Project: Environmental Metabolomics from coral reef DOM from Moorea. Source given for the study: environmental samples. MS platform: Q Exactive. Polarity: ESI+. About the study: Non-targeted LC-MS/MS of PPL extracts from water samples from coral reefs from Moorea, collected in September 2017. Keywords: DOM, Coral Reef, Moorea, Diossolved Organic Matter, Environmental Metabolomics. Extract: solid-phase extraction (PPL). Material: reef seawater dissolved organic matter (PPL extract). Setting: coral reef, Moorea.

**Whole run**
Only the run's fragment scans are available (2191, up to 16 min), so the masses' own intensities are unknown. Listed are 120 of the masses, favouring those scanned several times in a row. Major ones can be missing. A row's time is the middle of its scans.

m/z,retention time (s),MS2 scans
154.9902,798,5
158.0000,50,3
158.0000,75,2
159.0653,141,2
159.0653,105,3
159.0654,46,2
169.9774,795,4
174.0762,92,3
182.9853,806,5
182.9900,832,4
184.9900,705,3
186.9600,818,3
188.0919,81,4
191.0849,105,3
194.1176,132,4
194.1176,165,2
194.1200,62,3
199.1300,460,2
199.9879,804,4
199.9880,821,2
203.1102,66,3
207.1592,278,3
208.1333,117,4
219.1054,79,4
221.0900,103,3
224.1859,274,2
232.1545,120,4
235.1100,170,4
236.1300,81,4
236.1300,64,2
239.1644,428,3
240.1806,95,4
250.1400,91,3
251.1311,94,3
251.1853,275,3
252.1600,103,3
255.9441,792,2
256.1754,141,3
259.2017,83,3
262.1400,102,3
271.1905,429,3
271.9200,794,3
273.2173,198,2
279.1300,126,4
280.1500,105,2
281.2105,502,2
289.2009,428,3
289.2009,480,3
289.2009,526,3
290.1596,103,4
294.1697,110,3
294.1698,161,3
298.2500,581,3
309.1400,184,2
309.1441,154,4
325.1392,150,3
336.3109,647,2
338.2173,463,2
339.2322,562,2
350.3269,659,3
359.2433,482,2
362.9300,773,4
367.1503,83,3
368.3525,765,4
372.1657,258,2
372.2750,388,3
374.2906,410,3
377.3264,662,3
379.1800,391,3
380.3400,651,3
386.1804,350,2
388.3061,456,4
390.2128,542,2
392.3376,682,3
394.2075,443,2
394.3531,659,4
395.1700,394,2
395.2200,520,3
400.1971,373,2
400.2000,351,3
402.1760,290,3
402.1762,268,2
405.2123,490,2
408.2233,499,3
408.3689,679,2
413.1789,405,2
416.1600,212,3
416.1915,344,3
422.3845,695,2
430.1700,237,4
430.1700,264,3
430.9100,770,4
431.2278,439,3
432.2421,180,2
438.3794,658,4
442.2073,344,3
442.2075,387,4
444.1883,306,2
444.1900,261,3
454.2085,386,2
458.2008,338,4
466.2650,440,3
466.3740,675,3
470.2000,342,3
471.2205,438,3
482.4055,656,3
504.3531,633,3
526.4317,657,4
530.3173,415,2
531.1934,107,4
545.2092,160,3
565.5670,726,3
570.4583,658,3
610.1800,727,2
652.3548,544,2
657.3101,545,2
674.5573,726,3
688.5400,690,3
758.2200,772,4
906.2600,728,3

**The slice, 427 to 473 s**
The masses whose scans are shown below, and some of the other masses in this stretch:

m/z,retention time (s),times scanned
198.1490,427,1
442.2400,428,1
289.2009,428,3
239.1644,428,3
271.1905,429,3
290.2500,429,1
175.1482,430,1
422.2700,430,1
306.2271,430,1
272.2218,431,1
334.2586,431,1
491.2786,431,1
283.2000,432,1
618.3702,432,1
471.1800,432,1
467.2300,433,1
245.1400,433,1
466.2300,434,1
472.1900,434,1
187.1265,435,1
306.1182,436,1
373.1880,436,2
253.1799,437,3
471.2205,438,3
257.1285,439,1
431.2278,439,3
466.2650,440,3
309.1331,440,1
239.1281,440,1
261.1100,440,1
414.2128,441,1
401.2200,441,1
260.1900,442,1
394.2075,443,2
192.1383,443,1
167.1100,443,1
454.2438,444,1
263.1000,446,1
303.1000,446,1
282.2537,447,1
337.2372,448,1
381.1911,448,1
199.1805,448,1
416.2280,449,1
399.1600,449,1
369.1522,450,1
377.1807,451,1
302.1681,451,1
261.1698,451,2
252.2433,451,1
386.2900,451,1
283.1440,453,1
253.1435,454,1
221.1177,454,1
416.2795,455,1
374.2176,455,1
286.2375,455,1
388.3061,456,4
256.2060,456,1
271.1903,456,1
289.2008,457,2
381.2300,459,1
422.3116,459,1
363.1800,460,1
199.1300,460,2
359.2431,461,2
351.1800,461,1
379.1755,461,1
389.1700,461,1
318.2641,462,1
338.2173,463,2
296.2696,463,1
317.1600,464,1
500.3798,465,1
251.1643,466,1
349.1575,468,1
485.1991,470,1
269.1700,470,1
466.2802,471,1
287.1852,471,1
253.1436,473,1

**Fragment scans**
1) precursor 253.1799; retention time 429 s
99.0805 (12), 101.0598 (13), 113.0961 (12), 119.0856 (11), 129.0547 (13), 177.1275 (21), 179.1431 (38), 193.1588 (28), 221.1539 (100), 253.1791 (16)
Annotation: C15H25O3+; most likely C15H24O3 as [M+H]+. No structure assigned. Confidence 0.72. Class: Fatty Acyls.
Peak assignments:
- 99.0805 C6H11O+
- 101.0598 C5H9O2+
- 113.0961 C7H13O+
- 119.0856 C9H11+
- 129.0547 C6H9O3+
- 177.1275 C12H17O+ (C3H8O2 lost)
- 179.1431 C12H19O+ (C3H6O2 lost)
- 193.1588 C13H21O+ (C2H4O2 lost)
- 221.1539 C14H21O2+ (CH4O lost)
- 253.1791 precursor

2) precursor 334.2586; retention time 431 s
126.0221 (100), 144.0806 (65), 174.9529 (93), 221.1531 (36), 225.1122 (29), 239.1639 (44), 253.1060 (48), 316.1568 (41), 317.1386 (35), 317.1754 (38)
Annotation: The ion is C17H36NO5+. This scan alone may not settle the call.

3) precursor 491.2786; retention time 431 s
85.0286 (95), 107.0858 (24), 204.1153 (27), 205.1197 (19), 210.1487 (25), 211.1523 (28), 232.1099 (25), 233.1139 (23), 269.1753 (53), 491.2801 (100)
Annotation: Low-mass fragments fit 107.0858 C8H11+, 85.0286 C4H5O2+. Candidate ion formulas, none certain: C23H43N2O7S+ 0.11. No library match.

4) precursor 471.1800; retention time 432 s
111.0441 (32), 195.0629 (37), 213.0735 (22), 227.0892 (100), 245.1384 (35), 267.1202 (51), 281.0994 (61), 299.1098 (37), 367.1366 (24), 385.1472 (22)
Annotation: Low-mass fragments fit 111.0441 C6H7O2+. Formula: undetermined. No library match.

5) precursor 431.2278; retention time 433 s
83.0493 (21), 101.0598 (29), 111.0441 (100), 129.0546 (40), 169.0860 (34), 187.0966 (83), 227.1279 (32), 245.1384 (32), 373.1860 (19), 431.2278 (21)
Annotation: The ion is C21H35O9+. Confidence 0.92.
Peak assignments:
- 83.0493 C5H7O+
- 101.0598 C5H9O2+
- 111.0441 C6H7O2+
- 129.0546 C6H9O3+
- 169.0860 C9H13O3+
- 187.0966 C9H15O4+
- 227.1279 C12H19O4+
- 245.1384 C12H21O5+
- 373.1860 C18H29O8+ (C3H6O lost)
- 431.2278 precursor

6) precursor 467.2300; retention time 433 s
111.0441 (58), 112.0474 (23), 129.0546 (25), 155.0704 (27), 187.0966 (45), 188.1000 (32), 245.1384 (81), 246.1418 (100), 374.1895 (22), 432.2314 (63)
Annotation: C20H36NO11+; most likely C20H32O11 as [M+NH4]+. No structure assigned. What was isolated is the M+1 isotope of that ion. Confidence 0.86.

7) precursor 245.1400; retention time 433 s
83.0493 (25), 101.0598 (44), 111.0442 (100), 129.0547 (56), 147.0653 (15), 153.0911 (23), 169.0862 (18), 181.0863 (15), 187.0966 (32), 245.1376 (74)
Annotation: Low-mass fragments fit 169.0862 C9H13O3+, 153.0911 C9H13O2+, 147.0653 C6H11O4+, 129.0547 C6H9O3+, 111.0442 C6H7O2+, 101.0598 C5H9O2+, 83.0493 C5H7O+. Formula: undetermined. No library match.

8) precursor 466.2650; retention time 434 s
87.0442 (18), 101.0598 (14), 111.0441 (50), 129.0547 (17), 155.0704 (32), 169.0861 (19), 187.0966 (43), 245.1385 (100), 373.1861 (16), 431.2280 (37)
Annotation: C21H40NO10+; most likely C21H36O10 as [M+NH4]+. No structure assigned. Confidence 0.94.
Peak assignments:
- 87.0442 C4H7O2+
- 101.0598 C5H9O2+
- 111.0441 C6H7O2+
- 129.0547 C6H9O3+
- 155.0704 C8H11O3+
- 169.0861 C9H13O3+
- 187.0966 C9H15O4+
- 245.1385 C12H21O5+
- 373.1861 C18H29O8+
- 431.2280 C21H35O9+ (H2O + NH3 lost)

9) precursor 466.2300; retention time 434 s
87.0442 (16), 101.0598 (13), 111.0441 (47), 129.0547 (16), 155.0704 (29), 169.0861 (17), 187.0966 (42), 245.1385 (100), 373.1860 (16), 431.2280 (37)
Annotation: Best ion formula, uncertain: C20H36NO11+. Confidence 0.68.
Chance of each structure for C20H32O11 [M+NH4]+:
- CC(O)CC(=O)OC(C)CC(=O)OC(C)CC(=O)OC(C)CC(=O)OC(C)CC(=O)O 36%
- not listed 64%
Peak assignments:
- 87.0442 C4H7O2+
- 101.0598 C5H9O2+
- 111.0441 C6H7O2+
- 129.0547 C6H9O3+
- 155.0704 C8H11O3+
- 169.0861 C9H13O3+
- 187.0966 C9H15O4+
- 245.1385 C12H21O5+
- 373.1860 C18H29O8+ (C2H7NO3 lost)

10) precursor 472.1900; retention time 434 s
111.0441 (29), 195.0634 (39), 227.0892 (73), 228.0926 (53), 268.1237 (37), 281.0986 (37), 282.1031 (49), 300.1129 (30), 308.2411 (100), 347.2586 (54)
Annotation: Low-mass fragments fit 111.0441 C6H7O2+. Formula: undetermined. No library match.

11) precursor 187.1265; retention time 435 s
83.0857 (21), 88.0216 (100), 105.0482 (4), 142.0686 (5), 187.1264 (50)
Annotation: [M+H]+ of C9H18N2S, probably 3-cyclohexyl-1,1-dimethylthiourea, CN(C)C(=S)NC1CCCCC1. Confidence 0.76.
Chance of each structure for C9H18N2S [M+H]+:
- 3-cyclohexyl-1,1-dimethylthiourea, CN(C)C(=S)NC1CCCCC1 76%
- not listed 24%
Peak assignments:
- 83.0857 C6H11+
- 88.0216 C3H6NS+ (C6H13N lost)
- 142.0686 C7H12NS+ (C2H7N lost)
- 187.1264 precursor

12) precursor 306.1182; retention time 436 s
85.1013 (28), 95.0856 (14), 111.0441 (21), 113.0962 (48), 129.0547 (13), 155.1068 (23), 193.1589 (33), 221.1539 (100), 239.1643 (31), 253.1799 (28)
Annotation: Low-mass fragments fit 129.0547 C6H9O3+, 113.0962 C7H13O+, 111.0441 C6H7O2+, 95.0856 C7H11+, 85.1013 C6H13+. Formula: undetermined. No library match.

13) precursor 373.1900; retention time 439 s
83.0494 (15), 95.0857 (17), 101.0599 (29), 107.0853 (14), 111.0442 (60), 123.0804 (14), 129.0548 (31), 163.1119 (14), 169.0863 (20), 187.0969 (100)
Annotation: The ion at 187.0969 would be the monomer if this is a proton-bound dimer. Low-mass fragments fit 169.0863 C9H13O3+, 163.1119 C11H15O+, 129.0548 C6H9O3+, 123.0804 C8H11O+, 111.0442 C6H7O2+, 107.0853 C8H11+, 101.0599 C5H9O2+, 95.0857 C7H11+, 83.0494 C5H7O+. Formula: undetermined. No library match.

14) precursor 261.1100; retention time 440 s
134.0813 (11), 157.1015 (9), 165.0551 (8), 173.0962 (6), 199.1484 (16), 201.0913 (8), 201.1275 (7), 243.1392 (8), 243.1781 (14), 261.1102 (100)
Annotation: C13H18NaO4+; most likely C13H18O4 as [M+Na]+. No structure assigned. This scan alone may not settle the call. Confidence 0.83.
Peak assignments:
- 157.1015 C12H13+
- 165.0551 C9H9O3+ (C4H9NaO lost)
- 173.0962 C12H13O+
- 201.0913 C13H13O2+
- 261.1102 precursor

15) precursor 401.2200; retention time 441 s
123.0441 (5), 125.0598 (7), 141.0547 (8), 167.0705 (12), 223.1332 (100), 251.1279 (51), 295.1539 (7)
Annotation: Low-mass fragments fit 167.0705 C9H11O3+, 141.0547 C7H9O3+, 125.0598 C7H9O2+, 123.0441 C7H7O2+. Candidate ion formulas, none certain: C19H34N2O5P+ 0.11. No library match.

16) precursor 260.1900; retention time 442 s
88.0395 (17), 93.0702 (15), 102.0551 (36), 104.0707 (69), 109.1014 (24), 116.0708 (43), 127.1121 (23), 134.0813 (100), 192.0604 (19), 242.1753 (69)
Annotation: Low-mass fragments fit 109.1014 C8H13+. Formula: undetermined. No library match.

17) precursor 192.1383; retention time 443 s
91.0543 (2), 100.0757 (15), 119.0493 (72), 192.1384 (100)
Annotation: Tentatively DEET, CCN(CC)C(=O)c1cccc(C)c1 (C12H17NO, [M+H]+). Confidence 0.52. Class: Benzene and substituted derivatives.
Chance of each structure for C12H17NO [M+H]+:
- DEET, CCN(CC)C(=O)c1cccc(C)c1 52%
- not listed 48%
Peak assignments:
- 100.0757 C5H10NO+ (C7H8 lost)
- 119.0493 C8H7O+ (C4H11N lost)
- 192.1384 precursor

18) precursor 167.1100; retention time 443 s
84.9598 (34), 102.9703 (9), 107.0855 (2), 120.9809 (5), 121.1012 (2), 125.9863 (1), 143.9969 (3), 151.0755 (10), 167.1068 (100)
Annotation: Formula: undetermined. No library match.

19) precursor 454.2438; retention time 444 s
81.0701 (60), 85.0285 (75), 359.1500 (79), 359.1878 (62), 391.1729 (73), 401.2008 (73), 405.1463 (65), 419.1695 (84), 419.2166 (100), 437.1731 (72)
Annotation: Best ion formula, uncertain: C23H36NO8+.

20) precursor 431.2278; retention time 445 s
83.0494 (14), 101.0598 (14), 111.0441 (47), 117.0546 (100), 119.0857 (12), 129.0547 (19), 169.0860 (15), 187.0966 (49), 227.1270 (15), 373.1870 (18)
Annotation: Comes out with scan 8, and together they fit one molecule, C21H36O10, as [M+NH4]+ there and [M+H-H2O]+ here. That would make the ion C21H35O9+.
Peak assignments:
- 83.0494 C5H7O+
- 101.0598 C5H9O2+
- 111.0441 C6H7O2+
- 117.0546 C5H9O3+
- 119.0857 C9H11+
- 129.0547 C6H9O3+
- 169.0860 C9H13O3+
- 187.0966 C9H15O4+
- 227.1270 C12H19O4+
- 373.1870 C18H29O8+ (C3H6O lost)

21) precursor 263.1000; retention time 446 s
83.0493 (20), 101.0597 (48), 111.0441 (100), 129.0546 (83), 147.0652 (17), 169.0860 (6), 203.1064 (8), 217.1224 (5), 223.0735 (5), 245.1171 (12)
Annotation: Low-mass fragments fit 169.0860 C9H13O3+, 147.0652 C6H11O4+, 129.0546 C6H9O3+, 111.0441 C6H7O2+, 101.0597 C5H9O2+, 83.0493 C5H7O+. Formula: undetermined. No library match.

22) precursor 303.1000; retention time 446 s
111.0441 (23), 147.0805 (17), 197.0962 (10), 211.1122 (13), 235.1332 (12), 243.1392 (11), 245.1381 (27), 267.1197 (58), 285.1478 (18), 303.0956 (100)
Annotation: Low-mass fragments fit 111.0441 C6H7O2+. Formula: undetermined. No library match.

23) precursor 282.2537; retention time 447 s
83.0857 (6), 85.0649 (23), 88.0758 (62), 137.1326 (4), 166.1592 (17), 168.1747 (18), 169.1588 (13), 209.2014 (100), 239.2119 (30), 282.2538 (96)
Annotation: Candidate ion formulas, none certain: C16H32N3O+ 0.71. Assuming C16H32N3O+: assigned product ions: 239.2119 C14H27N2O+, 209.2014 C13H25N2+, 169.1588 C11H21O+, 168.1747 C11H22N+, 166.1592 C11H20N+, 88.0758 C4H10NO+, 85.0649 C5H9O+, 83.0857 C6H11+. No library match.

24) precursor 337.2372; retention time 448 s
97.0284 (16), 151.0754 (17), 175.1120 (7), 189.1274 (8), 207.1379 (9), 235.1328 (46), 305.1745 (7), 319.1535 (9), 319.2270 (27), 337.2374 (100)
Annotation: [M+H]+ of C20H32O4; a weak lead is PGB1, CCCCCC(O)C=CC1=C(CCCCCCC(=O)O)C(=O)CC1 or something close to it. Confidence 0.56.
Chance of each structure for C20H32O4 [M+H]+:
- PGB1, CCCCCC(O)C=CC1=C(CCCCCCC(=O)O)C(=O)CC1 13%
- not listed 87%
Peak assignments:
- 97.0284 C5H5O2+
- 151.0754 C9H11O2+
- 175.1120 C12H15O+
- 189.1274 C13H17O+
- 207.1379 C13H19O2+
- 235.1328 C14H19O3+
- 319.2270 C20H31O3+ (H2O lost)
- 337.2374 precursor

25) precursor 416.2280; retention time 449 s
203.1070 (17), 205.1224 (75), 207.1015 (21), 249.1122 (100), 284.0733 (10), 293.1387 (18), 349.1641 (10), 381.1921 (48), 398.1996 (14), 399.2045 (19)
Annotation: Reads as calcium adduct ion (CaC14H38N3O8+). Confidence 0.63.

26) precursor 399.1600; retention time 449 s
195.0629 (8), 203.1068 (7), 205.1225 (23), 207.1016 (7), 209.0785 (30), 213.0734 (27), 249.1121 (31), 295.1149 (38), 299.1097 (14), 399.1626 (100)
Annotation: C17H28NaO9+; most likely C17H28O9 as [M+Na]+. No structure assigned. Confidence 0.72.
Peak assignments:
- 195.0629 C8H12NaO4+
- 203.1068 C13H15O2+
- 205.1225 C13H17O2+
- 207.1016 C12H15O3+
- 209.0785 C9H14NaO4+
- 213.0734 C8H14NaO5+
- 249.1121 C14H17O4+
- 295.1149 C13H20NaO6+
- 299.1097 C12H20NaO7+
- 399.1626 precursor

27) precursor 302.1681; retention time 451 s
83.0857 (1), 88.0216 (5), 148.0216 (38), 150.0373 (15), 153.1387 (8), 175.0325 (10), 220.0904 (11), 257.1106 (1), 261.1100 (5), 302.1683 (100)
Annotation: Candidate ion formulas, none certain: C17H24N3S+ 0.12. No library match.

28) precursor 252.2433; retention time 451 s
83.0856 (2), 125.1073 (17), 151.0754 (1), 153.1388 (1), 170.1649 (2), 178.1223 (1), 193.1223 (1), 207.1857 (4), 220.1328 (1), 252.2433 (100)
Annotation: Tentatively 2,3-dicyclohexyl-1,1-dimethylguanidine, CN(C)C(=NC1CCCCC1)NC1CCCCC1 (C15H29N3, [M+H]+). Confidence 0.50. Class: Organonitrogen compounds.
Chance of each structure for C15H29N3 [M+H]+:
- 2,3-dicyclohexyl-1,1-dimethylguanidine, CN(C)C(=NC1CCCCC1)NC1CCCCC1 50%
- not listed 50%
Peak assignments:
- 83.0856 C6H11+
- 125.1073 C7H13N2+
- 153.1388 C9H17N2+ (C6H13N lost)
- 170.1649 C9H20N3+ (C6H10 lost)
- 207.1857 C13H23N2+ (C2H7N lost)
- 252.2433 precursor

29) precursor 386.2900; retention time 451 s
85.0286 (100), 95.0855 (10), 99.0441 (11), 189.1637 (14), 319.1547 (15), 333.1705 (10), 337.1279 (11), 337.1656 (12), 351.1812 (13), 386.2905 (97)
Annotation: Best ion formula, uncertain: C21H40NO5+. This scan alone may not settle the call. Confidence 0.72.
Peak assignments:
- 85.0286 C4H5O2+
- 95.0855 C7H11+
- 99.0441 C5H7O2+
- 189.1637 C14H21+
- 386.2905 precursor

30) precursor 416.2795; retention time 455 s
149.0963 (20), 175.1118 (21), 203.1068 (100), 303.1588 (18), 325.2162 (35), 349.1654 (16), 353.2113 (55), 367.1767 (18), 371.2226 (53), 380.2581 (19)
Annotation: Best ion formula, uncertain: C25H38NO4+. Confidence 0.87.
Chance of each structure for C25H34O4 [M+NH4]+:
- CC(=CC=CC(C)CCC=C(C)CC1OC(=O)C(C)=C1O)CCCc1ccoc1 13%
- CC(=CC=CC(C)CCCC(C)C=C1OC(=O)C(C)=C1O)CCCc1ccoc1 9%
- not listed 78%
Peak assignments:
- 149.0963 C10H13O+
- 175.1118 C12H15O+
- 203.1068 C13H15O2+
- 303.1588 C18H23O4+
- 325.2162 C22H29O2+ (C3H9NO2 lost)
- 353.2113 C23H29O3+
- 371.2226 C23H31O4+ (C2H7N lost)
- 380.2581 C25H34NO2+ (2 H2O lost)

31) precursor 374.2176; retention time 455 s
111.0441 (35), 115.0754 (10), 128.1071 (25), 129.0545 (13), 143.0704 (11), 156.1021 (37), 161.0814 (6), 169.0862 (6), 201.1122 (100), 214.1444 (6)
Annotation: Best ion formula, uncertain: C18H32NO7+. Confidence 0.84.
Peak assignments:
- 111.0441 C6H7O2+
- 115.0754 C6H11O2+
- 128.1071 C7H14NO+
- 129.0545 C6H9O3+
- 143.0704 C7H11O3+
- 156.1021 C8H14NO2+
- 161.0814 C7H13O4+
- 169.0862 C9H13O3+
- 201.1122 C10H17O4+
- 214.1444 C11H20NO3+

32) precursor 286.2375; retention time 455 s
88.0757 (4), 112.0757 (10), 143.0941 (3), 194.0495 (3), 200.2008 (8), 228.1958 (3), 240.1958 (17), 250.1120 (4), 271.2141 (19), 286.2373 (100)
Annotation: Best ion formula, uncertain: C16H32NO3+. Confidence 0.75.
Peak assignments:
- 88.0757 C4H10NO+
- 112.0757 C6H10NO+
- 200.2008 C12H26NO+ (C4H6O2 lost)
- 228.1958 C13H26NO2+ (C3H6O lost)
- 240.1958 C14H26NO2+ (C2H6O lost)
- 286.2373 precursor

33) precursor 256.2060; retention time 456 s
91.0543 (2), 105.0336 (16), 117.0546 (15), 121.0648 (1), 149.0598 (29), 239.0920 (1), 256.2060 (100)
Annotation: Best ion formula, uncertain: C18H26N+. Possibly formed in the source.

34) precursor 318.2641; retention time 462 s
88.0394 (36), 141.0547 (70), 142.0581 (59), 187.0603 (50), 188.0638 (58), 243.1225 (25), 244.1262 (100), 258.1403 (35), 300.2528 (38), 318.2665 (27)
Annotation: Losses from the precursor: H2O to 300.2528. Low-mass fragments fit 88.0394 C3H6NO2+. Formula: undetermined. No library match.

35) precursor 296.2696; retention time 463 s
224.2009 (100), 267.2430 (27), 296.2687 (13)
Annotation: Candidate ion formulas, none certain: C17H34N3O+ 0.86. The first would be C17H33N3O as [M+H]+. Assuming C17H34N3O+: fragments: 267.2430 C16H31N2O+, 224.2009 C14H26NO+. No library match.

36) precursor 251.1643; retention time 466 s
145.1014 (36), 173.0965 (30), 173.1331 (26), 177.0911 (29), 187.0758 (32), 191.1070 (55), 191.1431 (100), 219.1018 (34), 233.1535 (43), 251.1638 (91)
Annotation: Level 3: related to the [M+H-H2O]+ ion of artemisinin, CC1CCC2C(C)C(=O)OC3OC4(C)CCC1C32OO4, with +H2 -O (-13.9793 Da). Ion formula C15H23O3+. The scaffold is a hypothesis.
Peak assignments:
- 145.1014 C11H13+
- 173.0965 C12H13O+
- 173.1331 C13H17+ (C2H6O3 lost)
- 177.0911 C11H13O2+ (C4H10O lost)
- 191.1070 C12H15O2+ (C3H8O lost)
- 191.1431 C13H19O+ (C2H4O2 lost)
- 233.1535 C15H21O2+ (H2O lost)
- 251.1638 precursor

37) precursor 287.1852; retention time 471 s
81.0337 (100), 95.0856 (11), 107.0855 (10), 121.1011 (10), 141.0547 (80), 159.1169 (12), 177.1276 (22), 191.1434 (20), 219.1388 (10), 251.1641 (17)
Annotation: The ion is C15H27O5+. This ion alone may not settle the call. Confidence 0.92.
Peak assignments:
- 81.0337 C5H5O+
- 95.0856 C7H11+
- 107.0855 C8H11+
- 121.1011 C9H13+
- 141.0547 C7H9O3+
- 159.1169 C12H15+
- 177.1276 C12H17O+
- 191.1434 C13H19O+
- 219.1388 C14H19O2+
- 251.1641 C15H23O3+ (2 H2O lost)

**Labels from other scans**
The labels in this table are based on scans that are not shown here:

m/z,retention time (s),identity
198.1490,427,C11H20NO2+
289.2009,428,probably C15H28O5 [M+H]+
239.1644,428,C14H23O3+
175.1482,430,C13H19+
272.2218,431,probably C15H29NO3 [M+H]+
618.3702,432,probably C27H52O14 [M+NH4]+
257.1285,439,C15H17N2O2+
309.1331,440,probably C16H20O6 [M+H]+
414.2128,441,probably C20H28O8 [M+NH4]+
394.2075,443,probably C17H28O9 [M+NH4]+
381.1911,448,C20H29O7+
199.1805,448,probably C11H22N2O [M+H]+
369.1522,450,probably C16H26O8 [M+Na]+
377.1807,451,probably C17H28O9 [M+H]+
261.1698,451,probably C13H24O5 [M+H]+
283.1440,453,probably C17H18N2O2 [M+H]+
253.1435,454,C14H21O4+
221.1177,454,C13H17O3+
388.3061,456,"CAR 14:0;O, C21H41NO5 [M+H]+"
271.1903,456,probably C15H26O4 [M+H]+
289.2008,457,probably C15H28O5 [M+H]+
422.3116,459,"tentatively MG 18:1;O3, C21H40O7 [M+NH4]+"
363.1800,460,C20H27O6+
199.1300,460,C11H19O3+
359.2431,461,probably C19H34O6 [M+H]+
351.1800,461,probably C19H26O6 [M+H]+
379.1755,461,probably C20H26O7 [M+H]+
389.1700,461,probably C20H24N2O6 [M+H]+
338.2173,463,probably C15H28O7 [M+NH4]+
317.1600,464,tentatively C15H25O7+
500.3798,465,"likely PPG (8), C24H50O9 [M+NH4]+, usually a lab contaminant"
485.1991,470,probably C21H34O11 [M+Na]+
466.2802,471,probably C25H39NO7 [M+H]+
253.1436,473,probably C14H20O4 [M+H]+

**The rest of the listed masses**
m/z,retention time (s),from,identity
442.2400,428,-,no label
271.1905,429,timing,probably [M+H-H2O]+ of the molecule that gives 289.2009 (C15H28O5)
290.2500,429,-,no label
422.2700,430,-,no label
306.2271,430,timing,probably [M+NH4]+ of the molecule that gives 289.2009 (C15H28O5)
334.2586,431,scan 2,probably C17H36NO5+
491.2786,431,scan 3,no label
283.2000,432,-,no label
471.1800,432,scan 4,no label
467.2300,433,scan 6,perhaps an isotope peak of C20H36NO11+
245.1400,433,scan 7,no label
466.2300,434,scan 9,tentatively C20H36NO11+
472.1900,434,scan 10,no label
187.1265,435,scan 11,"likely 3-cyclohexyl-1,1-dimethylthiourea, C9H18N2S [M+H]+"
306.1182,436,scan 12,no label
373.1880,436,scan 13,no label
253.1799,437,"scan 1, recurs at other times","probably C15H24O3 [M+H]+ (perhaps background, or a peak's tail)"
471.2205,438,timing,probably [M+Na]+ of the molecule that gives 466.2650 (C21H36O10)
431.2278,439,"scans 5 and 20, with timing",probably [M+H-H2O]+ of the molecule that gives 466.2650 (C21H36O10)
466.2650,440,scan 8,probably C21H36O10 [M+NH4]+
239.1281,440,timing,probably [M+H]+ of the molecule that gives 261.1100 (C13H18O4)
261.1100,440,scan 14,probably C13H18O4 [M+Na]+
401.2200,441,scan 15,no label
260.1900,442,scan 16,no label
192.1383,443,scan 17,"tentatively DEET, C12H17NO [M+H]+"
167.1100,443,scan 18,no label
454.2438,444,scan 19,tentatively C23H36NO8+
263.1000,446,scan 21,no label
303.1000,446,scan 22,no label
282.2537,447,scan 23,no label
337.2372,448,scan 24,"tentatively PGB1 or an isomer, C20H32O4 [M+H]+"
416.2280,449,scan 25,probably a calcium adduct ion
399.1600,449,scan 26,probably C17H28O9 [M+Na]+
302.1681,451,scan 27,no label
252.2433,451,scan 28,"tentatively 2,3-dicyclohexyl-1,1-dimethylguanidine, C15H29N3 [M+H]+, usually a lab contaminant"
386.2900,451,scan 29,tentatively C21H40NO5+
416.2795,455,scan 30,tentatively C25H38NO4+
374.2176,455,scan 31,tentatively C18H32NO7+
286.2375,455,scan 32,tentatively C16H32NO3+
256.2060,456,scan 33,tentatively C18H26N+
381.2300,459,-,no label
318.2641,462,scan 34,no label
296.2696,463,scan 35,no label
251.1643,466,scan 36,C15H23O3+
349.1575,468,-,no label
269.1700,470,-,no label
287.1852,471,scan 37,probably C15H27O5+

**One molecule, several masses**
- At 428 s, 3 masses probably come from one molecule, C15H28O5: 289.2009 [M+H]+, 306.2271 [M+NH4]+ and 271.1905 [M+H-H2O]+.
- At 440 s, 3 masses probably come from one molecule, C21H36O10: 466.2650 [M+NH4]+, 471.2205 [M+Na]+ and 431.2278 [M+H-H2O]+.
- At 440 s, 2 masses probably come from one molecule, C13H18O4: 261.1100 [M+Na]+ and 239.1281 [M+H]+.